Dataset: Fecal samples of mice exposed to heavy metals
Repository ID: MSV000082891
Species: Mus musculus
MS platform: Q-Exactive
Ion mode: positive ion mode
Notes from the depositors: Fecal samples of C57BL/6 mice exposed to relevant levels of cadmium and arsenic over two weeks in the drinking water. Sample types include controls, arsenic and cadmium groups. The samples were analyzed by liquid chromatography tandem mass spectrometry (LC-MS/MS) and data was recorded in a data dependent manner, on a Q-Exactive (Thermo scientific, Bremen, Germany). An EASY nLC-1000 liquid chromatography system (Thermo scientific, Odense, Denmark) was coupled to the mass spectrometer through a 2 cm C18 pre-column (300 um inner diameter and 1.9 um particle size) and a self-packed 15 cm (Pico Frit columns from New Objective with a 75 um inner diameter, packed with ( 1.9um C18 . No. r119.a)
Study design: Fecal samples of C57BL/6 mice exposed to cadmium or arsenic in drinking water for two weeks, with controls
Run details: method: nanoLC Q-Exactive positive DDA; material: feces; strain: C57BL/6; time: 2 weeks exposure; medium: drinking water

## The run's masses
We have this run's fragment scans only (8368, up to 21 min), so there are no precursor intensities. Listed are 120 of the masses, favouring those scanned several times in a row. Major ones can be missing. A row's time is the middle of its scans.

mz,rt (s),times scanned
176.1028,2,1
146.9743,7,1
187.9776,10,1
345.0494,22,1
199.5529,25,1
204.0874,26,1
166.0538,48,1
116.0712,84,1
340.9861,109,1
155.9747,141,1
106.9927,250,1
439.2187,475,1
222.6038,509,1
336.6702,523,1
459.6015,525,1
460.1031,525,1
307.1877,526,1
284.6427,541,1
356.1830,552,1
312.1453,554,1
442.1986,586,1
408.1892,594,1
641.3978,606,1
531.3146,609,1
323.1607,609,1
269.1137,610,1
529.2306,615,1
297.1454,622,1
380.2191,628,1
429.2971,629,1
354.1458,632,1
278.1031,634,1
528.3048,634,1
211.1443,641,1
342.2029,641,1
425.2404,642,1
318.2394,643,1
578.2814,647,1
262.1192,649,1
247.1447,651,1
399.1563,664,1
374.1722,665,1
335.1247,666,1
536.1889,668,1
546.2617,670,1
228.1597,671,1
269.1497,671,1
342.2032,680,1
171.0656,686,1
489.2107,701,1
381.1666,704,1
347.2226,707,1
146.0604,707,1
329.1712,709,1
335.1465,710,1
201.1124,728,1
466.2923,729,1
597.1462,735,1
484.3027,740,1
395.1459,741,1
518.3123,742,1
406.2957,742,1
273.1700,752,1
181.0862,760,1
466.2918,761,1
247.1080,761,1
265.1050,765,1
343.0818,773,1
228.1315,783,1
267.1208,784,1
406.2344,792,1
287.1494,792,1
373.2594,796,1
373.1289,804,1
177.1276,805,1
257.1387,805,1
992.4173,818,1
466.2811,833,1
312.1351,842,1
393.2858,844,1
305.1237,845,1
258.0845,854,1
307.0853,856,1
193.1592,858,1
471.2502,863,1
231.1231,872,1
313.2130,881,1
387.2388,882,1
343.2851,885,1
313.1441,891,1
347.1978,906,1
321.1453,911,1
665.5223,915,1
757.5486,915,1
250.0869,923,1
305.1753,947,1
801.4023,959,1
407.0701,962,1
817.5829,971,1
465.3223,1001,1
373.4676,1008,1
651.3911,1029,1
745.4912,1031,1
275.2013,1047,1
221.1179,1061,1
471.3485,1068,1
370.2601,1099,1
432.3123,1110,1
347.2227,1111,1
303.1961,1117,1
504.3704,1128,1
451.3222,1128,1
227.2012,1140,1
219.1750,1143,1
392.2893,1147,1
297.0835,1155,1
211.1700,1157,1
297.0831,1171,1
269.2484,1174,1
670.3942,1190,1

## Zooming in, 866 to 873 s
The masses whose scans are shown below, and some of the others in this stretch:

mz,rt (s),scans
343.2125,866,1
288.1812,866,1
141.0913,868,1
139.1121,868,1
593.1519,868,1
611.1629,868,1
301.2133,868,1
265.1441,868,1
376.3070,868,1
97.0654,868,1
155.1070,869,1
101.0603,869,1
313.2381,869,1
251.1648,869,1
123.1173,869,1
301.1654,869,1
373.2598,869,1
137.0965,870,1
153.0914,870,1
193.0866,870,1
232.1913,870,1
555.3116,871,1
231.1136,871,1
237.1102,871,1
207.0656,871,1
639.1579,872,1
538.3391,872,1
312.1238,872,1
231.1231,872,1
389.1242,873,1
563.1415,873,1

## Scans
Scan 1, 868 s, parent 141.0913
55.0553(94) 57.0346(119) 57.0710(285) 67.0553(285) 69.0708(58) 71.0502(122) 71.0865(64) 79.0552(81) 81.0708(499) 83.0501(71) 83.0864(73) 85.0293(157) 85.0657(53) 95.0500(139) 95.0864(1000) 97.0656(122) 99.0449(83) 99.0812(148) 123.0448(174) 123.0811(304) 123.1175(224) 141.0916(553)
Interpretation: Likely formula C8H12O2 ([M+H]+, ion C8H13O2+). Estimated probability 0.70.
Peaks:
55.0553 C4H7+ (C4H6O2 lost)
57.0346 C3H5O+ (C5H8O lost)
57.0710 C4H9+ (C4H4O2 lost)
67.0553 C5H7+ (C3H6O2 lost)
69.0708 C5H9+ (C3H4O2 lost)
71.0502 C4H7O+ (C4H6O lost)
71.0865 C5H11+ (C3H2O2 lost)
79.0552 C6H7+ (C2H6O2 lost)
81.0708 C6H9+ (C2H4O2 lost)
83.0501 C5H7O+ (C3H6O lost)
83.0864 C6H11+ (C2H2O2 lost)
85.0293 C4H5O2+ (C4H8 lost)
85.0657 C5H9O+ (C3H4O lost)
95.0500 C6H7O+ (C2H6O lost)
95.0864 C7H11+ (CH2O2 lost)
97.0656 C6H9O+ (C2H4O lost)
99.0449 C5H7O2+ (C3H6 lost)
99.0812 C6H11O+ (C2H2O lost)
123.0811 C8H11O+ (H2O lost)
141.0916 C8H13O2+ precursor

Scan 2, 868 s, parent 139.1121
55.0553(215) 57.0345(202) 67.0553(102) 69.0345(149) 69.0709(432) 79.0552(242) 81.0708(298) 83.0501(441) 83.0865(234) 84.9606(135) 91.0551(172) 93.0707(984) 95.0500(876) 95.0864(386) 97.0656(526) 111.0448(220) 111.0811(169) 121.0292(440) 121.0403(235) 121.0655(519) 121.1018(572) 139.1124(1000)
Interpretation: Ion formula C9H15O+; adduct and structure open. Estimated probability 1.00.
Peaks:
55.0553 C4H7+ (C5H8O lost)
57.0345 C3H5O+ (C6H10 lost)
67.0553 C5H7+ (C4H8O lost)
69.0345 C4H5O+ (C5H10 lost)
69.0709 C5H9+ (C4H6O lost)
79.0552 C6H7+ (C3H8O lost)
81.0708 C6H9+ (C3H6O lost)
83.0501 C5H7O+ (C4H8 lost)
83.0865 C6H11+ (C3H4O lost)
91.0551 C7H7+
93.0707 C7H9+ (C2H6O lost)
95.0500 C6H7O+ (C3H8 lost)
95.0864 C7H11+ (C2H4O lost)
97.0656 C6H9O+ (C3H6 lost)
111.0811 C7H11O+ (C2H4 lost)
121.1018 C9H13+ (H2O lost)
139.1124 C9H15O+ precursor

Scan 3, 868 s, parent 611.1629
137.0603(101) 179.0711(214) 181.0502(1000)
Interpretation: Tentative composition C27H31O16+. Estimated probability 0.73.
Peaks:
137.0603 C8H9O2+
179.0711 C10H11O3+
181.0502 C9H9O4+

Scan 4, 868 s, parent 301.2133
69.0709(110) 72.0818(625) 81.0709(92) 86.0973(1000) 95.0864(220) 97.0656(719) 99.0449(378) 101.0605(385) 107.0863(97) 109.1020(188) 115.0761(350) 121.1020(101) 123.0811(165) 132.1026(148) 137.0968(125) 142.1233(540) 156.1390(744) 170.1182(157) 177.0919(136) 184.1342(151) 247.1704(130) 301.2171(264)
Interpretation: Likely formula C15H28N2O4 ([M+H]+, ion C15H29N2O4+). Estimated probability 0.99.
Peaks:
69.0709 C5H9+
72.0818 C4H10N+
81.0709 C6H9+
86.0973 C5H12N+
95.0864 C7H11+
97.0656 C6H9O+
99.0449 C5H7O2+
101.0605 C5H9O2+
107.0863 C8H11+
109.1020 C8H13+
115.0761 C6H11O2+
121.1020 C9H13+
123.0811 C8H11O+
132.1026 C6H14NO2+
137.0968 C9H13O+
142.1233 C8H16NO+
156.1390 C9H18NO+
170.1182 C9H16NO2+
184.1342 C10H18NO2+
301.2171 C15H29N2O4+ precursor

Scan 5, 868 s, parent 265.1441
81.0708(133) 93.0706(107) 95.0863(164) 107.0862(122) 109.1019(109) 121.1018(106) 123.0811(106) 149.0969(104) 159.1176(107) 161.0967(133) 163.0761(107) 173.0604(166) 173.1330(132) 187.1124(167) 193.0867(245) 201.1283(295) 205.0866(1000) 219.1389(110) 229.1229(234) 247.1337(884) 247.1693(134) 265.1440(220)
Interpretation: Likely formula C15H20O4 ([M+H]+, ion C15H21O4+). Estimated probability 0.84.
Structure candidates for C15H20O4 [M+H]+, most likely first:
0.35 C=C1C(=O)OCC1CC=C(C)CC1CC(C)C(=O)O1
0.03 Cc1cc2c(cc1O)C1(C)OC1CC(C(C)(C)O)O2
0.62 not listed
Peaks:
81.0708 C6H9+
93.0706 C7H9+
95.0863 C7H11+
107.0862 C8H11+
109.1019 C8H13+
121.1018 C9H13+
123.0811 C8H11O+
149.0969 C10H13O+
159.1176 C12H15+
161.0967 C11H13O+
163.0761 C10H11O2+
173.1330 C13H17+ (C2H4O4 lost)
187.1124 C13H15O+ (C2H6O3 lost)
193.0867 C11H13O3+ (C4H8O lost)
201.1283 C14H17O+ (CH2O2 + H2O lost)
205.0866 C12H13O3+ (C3H8O lost)
219.1389 C14H19O2+ (CH2O2 lost)
229.1229 C15H17O2+ (2 H2O lost)
247.1337 C15H19O3+ (H2O lost)
265.1440 C15H21O4+ precursor

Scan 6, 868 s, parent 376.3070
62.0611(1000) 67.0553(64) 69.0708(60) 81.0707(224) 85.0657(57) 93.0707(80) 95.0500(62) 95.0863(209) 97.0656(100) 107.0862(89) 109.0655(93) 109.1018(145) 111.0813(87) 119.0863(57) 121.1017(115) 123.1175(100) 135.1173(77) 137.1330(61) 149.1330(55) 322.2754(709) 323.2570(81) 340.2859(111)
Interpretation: Likely formula C20H41NO5 ([M+H]+, ion C20H42NO5+). Estimated probability 0.84.
Structure candidates for C20H41NO5 [M+H]+, most likely first:
0.09 O=C(CCCCCCCC(O)C(O)CCCCCCCCO)NCCO (in silico)
0.04 CCCCCCC(O)CC(O)C(O)CCCCCCCC(=O)NCCO (in silico)
0.87 not listed
Peaks:
62.0611 C2H8NO+
67.0553 C5H7+
69.0708 C5H9+
81.0707 C6H9+
85.0657 C5H9O+
93.0707 C7H9+
95.0500 C6H7O+
95.0863 C7H11+
97.0656 C6H9O+
107.0862 C8H11+
109.0655 C7H9O+
109.1018 C8H13+
111.0813 C7H11O+
119.0863 C9H11+
121.1017 C9H13+
123.1175 C9H15+
135.1173 C10H15+
137.1330 C10H17+
149.1330 C11H17+
322.2754 C20H36NO2+ (3 H2O lost)
340.2859 C20H38NO3+ (2 H2O lost)

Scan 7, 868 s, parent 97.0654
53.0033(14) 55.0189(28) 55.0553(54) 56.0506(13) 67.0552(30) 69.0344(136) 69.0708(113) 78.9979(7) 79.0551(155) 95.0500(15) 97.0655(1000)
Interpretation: Ion formula C6H9O+; adduct and structure open. Estimated probability 1.00.
Peaks:
53.0033 C3HO+ (C3H8 lost)
55.0189 C3H3O+ (C3H6 lost)
55.0553 C4H7+ (C2H2O lost)
67.0552 C5H7+ (CH2O lost)
69.0344 C4H5O+ (C2H4 lost)
69.0708 C5H9+ (CO lost)
79.0551 C6H7+ (H2O lost)
97.0655 C6H9O+ precursor

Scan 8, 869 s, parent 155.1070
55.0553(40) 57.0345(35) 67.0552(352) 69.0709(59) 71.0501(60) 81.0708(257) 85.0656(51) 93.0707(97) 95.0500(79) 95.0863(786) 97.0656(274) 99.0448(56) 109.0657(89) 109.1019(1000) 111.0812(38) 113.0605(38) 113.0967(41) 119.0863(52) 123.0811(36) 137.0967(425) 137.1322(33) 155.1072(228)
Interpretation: Ion formula C9H15O2+; adduct and structure open. Estimated probability 1.00.
Peaks:
67.0552 C5H7+ (C4H8O2 lost)
69.0709 C5H9+ (C4H6O2 lost)
71.0501 C4H7O+ (C5H8O lost)
81.0708 C6H9+ (C3H6O2 lost)
85.0656 C5H9O+ (C4H6O lost)
93.0707 C7H9+ (C2H6O2 lost)
95.0500 C6H7O+ (C3H8O lost)
95.0863 C7H11+ (C2H4O2 lost)
97.0656 C6H9O+ (C3H6O lost)
99.0448 C5H7O2+ (C4H8 lost)
109.0657 C7H9O+ (C2H6O lost)
109.1019 C8H13+ (CH2O2 lost)
113.0967 C7H13O+ (C2H2O lost)
119.0863 C9H11+ (2 H2O lost)
137.0967 C9H13O+ (H2O lost)
155.1072 C9H15O2+ precursor

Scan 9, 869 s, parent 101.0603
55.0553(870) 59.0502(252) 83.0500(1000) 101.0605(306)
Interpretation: Ion formula C5H9O2+; adduct and structure open. Estimated probability 1.00.
Peaks:
55.0553 C4H7+ (CH2O2 lost)
59.0502 C3H7O+ (C2H2O lost)
83.0500 C5H7O+ (H2O lost)
101.0605 C5H9O2+ precursor

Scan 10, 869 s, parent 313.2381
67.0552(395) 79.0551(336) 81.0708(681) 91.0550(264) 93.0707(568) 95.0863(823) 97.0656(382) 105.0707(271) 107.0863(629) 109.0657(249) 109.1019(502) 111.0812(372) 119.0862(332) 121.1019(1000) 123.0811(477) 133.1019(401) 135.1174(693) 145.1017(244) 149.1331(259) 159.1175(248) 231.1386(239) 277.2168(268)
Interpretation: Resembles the [M+H]+ spectrum of FA 18:2;O (m/z 297.2424); the precursor differs by +O. 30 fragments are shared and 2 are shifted. Formula C18H32O4, [M+H]+. The formula is firmer than the structure.
Peaks:
67.0552 C5H7+
79.0551 C6H7+
81.0708 C6H9+
91.0550 C7H7+
93.0707 C7H9+
95.0863 C7H11+
97.0656 C6H9O+
105.0707 C8H9+
107.0863 C8H11+
109.0657 C7H9O+
109.1019 C8H13+
111.0812 C7H11O+
119.0862 C9H11+
121.1019 C9H13+
123.0811 C8H11O+
133.1019 C10H13+
135.1174 C10H15+
145.1017 C11H13+
149.1331 C11H17+
159.1175 C12H15+
277.2168 C18H29O2+ (2 H2O lost)

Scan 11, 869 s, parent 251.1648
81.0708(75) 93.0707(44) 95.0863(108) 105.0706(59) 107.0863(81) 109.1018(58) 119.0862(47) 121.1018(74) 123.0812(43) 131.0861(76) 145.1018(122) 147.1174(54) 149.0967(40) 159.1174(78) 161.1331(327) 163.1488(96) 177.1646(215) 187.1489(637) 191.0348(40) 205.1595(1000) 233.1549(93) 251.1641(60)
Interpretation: Likely formula C15H22O3 ([M+H]+, ion C15H23O3+). Estimated probability 0.89.
Peaks:
81.0708 C6H9+
93.0707 C7H9+
95.0863 C7H11+
105.0706 C8H9+
107.0863 C8H11+
109.1018 C8H13+
119.0862 C9H11+
121.1018 C9H13+
123.0812 C8H11O+
131.0861 C10H11+
145.1018 C11H13+
147.1174 C11H15+
149.0967 C10H13O+
159.1174 C12H15+ (C3H8O3 lost)
161.1331 C12H17+ (C3H6O3 lost)
163.1488 C12H19+ (C3H4O3 lost)
177.1646 C13H21+ (C2H2O3 lost)
187.1489 C14H19+ (CH2O2 + H2O lost)
205.1595 C14H21O+ (CH2O2 lost)
233.1549 C15H21O2+ (H2O lost)
251.1641 C15H23O3+ precursor

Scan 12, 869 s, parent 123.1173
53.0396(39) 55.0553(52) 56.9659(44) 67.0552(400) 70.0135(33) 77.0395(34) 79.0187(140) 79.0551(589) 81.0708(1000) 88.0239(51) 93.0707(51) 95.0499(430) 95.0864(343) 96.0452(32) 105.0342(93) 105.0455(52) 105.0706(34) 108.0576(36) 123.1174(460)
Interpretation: Ion formula C9H15+; adduct and structure open. Estimated probability 1.00.
Peaks:
55.0553 C4H7+ (C5H8 lost)
67.0552 C5H7+ (C4H8 lost)
79.0551 C6H7+ (C3H8 lost)
81.0708 C6H9+ (C3H6 lost)
93.0707 C7H9+ (C2H6 lost)
95.0864 C7H11+ (C2H4 lost)
123.1174 C9H15+ precursor

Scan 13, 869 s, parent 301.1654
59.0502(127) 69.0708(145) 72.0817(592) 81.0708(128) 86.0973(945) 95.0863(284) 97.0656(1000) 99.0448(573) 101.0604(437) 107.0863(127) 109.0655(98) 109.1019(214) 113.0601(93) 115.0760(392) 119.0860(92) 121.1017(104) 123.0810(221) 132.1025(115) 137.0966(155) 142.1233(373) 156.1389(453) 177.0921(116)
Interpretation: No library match. Formula candidates: C16H21N4O2+, score 0.09. Neutral losses: C6H12O6 to 121.1017. By mass alone: 132.1025 C6H14NO2+, 123.0810 C8H11O+, 121.1017 C9H13+, 119.0860 C9H11+, 115.0760 C6H11O2+, 109.1019 C8H13+, 109.0655 C7H9O+, 107.0863 C8H11+, 101.0604 C5H9O2+, 99.0448 C5H7O2+, 97.0656 C6H9O+, 95.0863 C7H11+, 86.0973 C5H12N+, 81.0708 C6H9+, 72.0817 C4H10N+, 69.0708 C5H9+, 59.0502 C3H7O+. Commonly read as 86.0973 (leucine or isoleucine immonium), though other structures fit.

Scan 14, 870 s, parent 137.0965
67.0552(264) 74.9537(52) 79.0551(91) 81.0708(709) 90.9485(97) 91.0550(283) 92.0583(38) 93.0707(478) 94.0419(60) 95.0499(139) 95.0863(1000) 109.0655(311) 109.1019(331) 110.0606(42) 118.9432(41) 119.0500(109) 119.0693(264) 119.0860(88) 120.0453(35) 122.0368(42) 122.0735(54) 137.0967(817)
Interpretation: Ion formula C9H13O+; adduct and structure open. Estimated probability 1.00.
Peaks:
67.0552 C5H7+ (C4H6O lost)
79.0551 C6H7+ (C3H6O lost)
81.0708 C6H9+ (C3H4O lost)
91.0550 C7H7+ (C2H6O lost)
93.0707 C7H9+ (C2H4O lost)
95.0499 C6H7O+ (C3H6 lost)
95.0863 C7H11+ (C2H2O lost)
109.0655 C7H9O+ (C2H4 lost)
109.1019 C8H13+ (CO lost)
119.0860 C9H11+ (H2O lost)
137.0967 C9H13O+ precursor

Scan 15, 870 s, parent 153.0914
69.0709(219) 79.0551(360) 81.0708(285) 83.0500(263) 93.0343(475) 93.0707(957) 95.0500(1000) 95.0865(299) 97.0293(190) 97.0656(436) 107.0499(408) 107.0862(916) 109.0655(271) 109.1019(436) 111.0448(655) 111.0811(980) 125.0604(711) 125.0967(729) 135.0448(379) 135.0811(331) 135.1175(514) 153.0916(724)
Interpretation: Ion formula C9H13O2+; adduct and structure open. Estimated probability 1.00.
Peaks:
69.0709 C5H9+ (C4H4O2 lost)
79.0551 C6H7+ (C3H6O2 lost)
81.0708 C6H9+ (C3H4O2 lost)
83.0500 C5H7O+ (C4H6O lost)
93.0343 C6H5O+ (C3H8O lost)
93.0707 C7H9+ (C2H4O2 lost)
95.0500 C6H7O+ (C3H6O lost)
95.0865 C7H11+ (C2H2O2 lost)
97.0293 C5H5O2+ (C4H8 lost)
97.0656 C6H9O+ (C3H4O lost)
107.0499 C7H7O+ (C2H6O lost)
107.0862 C8H11+ (CH2O2 lost)
109.0655 C7H9O+ (C2H4O lost)
109.1019 C8H13+ (CO2 lost)
111.0448 C6H7O2+ (C3H6 lost)
111.0811 C7H11O+ (C2H2O lost)
125.0604 C7H9O2+ (C2H4 lost)
125.0967 C8H13O+ (CO lost)
135.0811 C9H11O+ (H2O lost)
153.0916 C9H13O2+ precursor

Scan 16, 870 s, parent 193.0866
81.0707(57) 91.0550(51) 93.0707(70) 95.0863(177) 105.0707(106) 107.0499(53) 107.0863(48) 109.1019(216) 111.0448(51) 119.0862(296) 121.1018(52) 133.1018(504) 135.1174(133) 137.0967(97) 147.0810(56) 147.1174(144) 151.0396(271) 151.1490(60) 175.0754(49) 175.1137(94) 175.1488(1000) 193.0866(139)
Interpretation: Ion formula C11H13O3+; adduct and structure open. Estimated probability 1.00.
Peaks:
81.0707 C6H9+
91.0550 C7H7+
93.0707 C7H9+
95.0863 C7H11+ (C4H2O3 lost)
105.0707 C8H9+ (C3H4O3 lost)
107.0499 C7H7O+ (C4H6O2 lost)
107.0863 C8H11+ (C3H2O3 lost)
109.1019 C8H13+ (C3O3 lost)
111.0448 C6H7O2+ (C5H6O lost)
119.0862 C9H11+ (C2H2O3 lost)
121.1018 C9H13+ (C2O3 lost)
137.0967 C9H13O+ (C2O2 lost)
147.0810 C10H11O+ (CH2O2 lost)
151.0396 C8H7O3+ (C3H6 lost)
175.0754 C11H11O2+ (H2O lost)
193.0866 C11H13O3+ precursor

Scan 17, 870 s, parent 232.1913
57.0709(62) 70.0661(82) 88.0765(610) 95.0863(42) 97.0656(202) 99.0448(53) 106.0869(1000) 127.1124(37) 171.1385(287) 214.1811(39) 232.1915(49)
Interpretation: [M+H]+ of C12H25NO3, probably N,N-bis(2-hydroxyethyl)octanamide, CCCCCCCC(=O)N(CCO)CCO. Estimated probability 0.77. Likely class: Fatty Acyls.
Structure candidates for C12H25NO3 [M+H]+, most likely first:
0.77 N,N-bis(2-hydroxyethyl)octanamide, CCCCCCCC(=O)N(CCO)CCO
0.23 not listed
Peaks:
57.0709 C4H9+
70.0661 C4H8N+
88.0765 C4H10NO+
95.0863 C7H11+
97.0656 C6H9O+
99.0448 C5H7O2+
106.0869 C4H12NO2+
171.1385 C10H19O2+ (C2H7NO lost)
232.1915 C12H26NO3+ precursor

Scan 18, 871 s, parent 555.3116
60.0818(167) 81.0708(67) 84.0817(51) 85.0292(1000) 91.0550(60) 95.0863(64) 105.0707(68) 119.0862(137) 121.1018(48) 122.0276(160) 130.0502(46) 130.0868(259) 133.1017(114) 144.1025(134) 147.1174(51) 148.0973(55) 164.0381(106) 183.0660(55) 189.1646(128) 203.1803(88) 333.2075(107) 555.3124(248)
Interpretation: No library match. Formula candidates: C28H47N2O7S+, score 0.48. By mass alone: 148.0973 C6H14NO3+, 147.1174 C11H15+, 133.1017 C10H13+, 119.0862 C9H11+, 105.0707 C8H9+, 95.0863 C7H11+, 91.0550 C7H7+, 85.0292 C4H5O2+, 84.0817 C5H10N+, 81.0708 C6H9+, 60.0818 C3H10N+. Commonly read as 85.0292 (the acylcarnitine marker), though other structures fit.

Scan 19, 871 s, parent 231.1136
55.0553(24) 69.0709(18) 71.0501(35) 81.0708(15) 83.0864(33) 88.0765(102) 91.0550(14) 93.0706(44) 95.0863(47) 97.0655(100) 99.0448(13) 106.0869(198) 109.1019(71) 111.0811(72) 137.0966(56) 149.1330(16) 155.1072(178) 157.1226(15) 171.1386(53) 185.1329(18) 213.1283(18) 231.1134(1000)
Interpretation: Tentative composition C13H15N2O2+. Estimated probability 0.76.
Peaks:
55.0553 C4H7+
69.0709 C5H9+
71.0501 C4H7O+
81.0708 C6H9+
83.0864 C6H11+
88.0765 C4H10NO+
91.0550 C7H7+
93.0706 C7H9+
95.0863 C7H11+
97.0655 C6H9O+
99.0448 C5H7O2+
111.0811 C7H11O+
137.0966 C9H13O+ (C4H2N2O lost)
231.1134 C13H15N2O2+ precursor

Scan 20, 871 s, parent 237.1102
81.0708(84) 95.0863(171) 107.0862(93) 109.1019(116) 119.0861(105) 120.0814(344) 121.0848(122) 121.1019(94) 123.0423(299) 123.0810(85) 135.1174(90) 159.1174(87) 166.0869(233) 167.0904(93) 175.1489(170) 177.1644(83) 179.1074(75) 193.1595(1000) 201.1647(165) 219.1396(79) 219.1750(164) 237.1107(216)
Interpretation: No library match. No formula scored well. By mass alone: 135.1174 C10H15+, 123.0810 C8H11O+, 121.1019 C9H13+, 120.0814 C8H10N+, 109.1019 C8H13+, 107.0862 C8H11+, 95.0863 C7H11+, 81.0708 C6H9+. Commonly read as 120.0814 (phenylalanine immonium), though other structures fit.

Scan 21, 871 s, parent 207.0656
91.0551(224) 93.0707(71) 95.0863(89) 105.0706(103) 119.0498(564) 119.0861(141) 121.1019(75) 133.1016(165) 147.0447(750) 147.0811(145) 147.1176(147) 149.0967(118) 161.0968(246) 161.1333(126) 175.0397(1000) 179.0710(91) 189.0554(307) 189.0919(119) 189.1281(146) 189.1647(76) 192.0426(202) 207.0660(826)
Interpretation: Level 4: C11H11O4+.
Peaks:
91.0551 C7H7+
93.0707 C7H9+
105.0706 C8H9+
119.0498 C8H7O+ (C3H4O3 lost)
119.0861 C9H11+ (C2O4 lost)
147.0447 C9H7O2+ (C2H4O2 lost)
175.0397 C10H7O3+ (CH4O lost)
179.0710 C10H11O3+ (CO lost)
189.0554 C11H9O3+ (H2O lost)
192.0426 C10H8O4+•
207.0660 C11H11O4+ precursor

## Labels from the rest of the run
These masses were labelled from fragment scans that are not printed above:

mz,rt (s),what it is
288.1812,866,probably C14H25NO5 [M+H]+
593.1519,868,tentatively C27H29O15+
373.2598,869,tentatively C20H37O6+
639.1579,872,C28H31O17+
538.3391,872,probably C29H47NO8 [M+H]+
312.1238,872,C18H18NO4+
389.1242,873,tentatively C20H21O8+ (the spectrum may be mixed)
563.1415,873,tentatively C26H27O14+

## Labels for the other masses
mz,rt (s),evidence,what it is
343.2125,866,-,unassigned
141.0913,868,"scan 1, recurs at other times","probably C8H12O2 [M+H]+ (perhaps background, or a peak's tail)"
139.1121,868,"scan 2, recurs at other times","C9H15O+ (perhaps background, or a peak's tail)"
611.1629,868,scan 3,tentatively C27H31O16+
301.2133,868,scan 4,probably C15H28N2O4 [M+H]+
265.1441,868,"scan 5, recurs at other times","probably C15H20O4 [M+H]+ (perhaps background, or a peak's tail)"
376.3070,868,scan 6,probably C20H41NO5 [M+H]+
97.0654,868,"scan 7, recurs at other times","C6H9O+ (perhaps background, or a peak's tail)"
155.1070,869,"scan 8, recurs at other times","C9H15O2+ (perhaps background, or a peak's tail)"
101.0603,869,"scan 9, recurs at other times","C5H9O2+ (perhaps background, or a peak's tail)"
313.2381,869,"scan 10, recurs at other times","probably C18H32O4 [M+H]+ (perhaps background, or a peak's tail)"
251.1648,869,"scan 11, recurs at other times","probably C15H22O3 [M+H]+ (perhaps background, or a peak's tail)"
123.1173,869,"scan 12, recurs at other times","C9H15+ (perhaps background, or a peak's tail)"
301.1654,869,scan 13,unassigned
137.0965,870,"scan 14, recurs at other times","C9H13O+ (perhaps background, or a peak's tail)"
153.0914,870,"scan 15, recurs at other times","C9H13O2+ (perhaps background, or a peak's tail)"
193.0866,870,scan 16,C11H13O3+
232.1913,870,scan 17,"likely N,N-bis(2-hydroxyethyl)octanamide, C12H25NO3 [M+H]+, usually a lab contaminant"
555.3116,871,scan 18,unassigned
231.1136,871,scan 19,tentatively C13H15N2O2+
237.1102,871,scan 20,unassigned
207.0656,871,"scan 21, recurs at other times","C11H11O4+ (perhaps background, or a peak's tail)"
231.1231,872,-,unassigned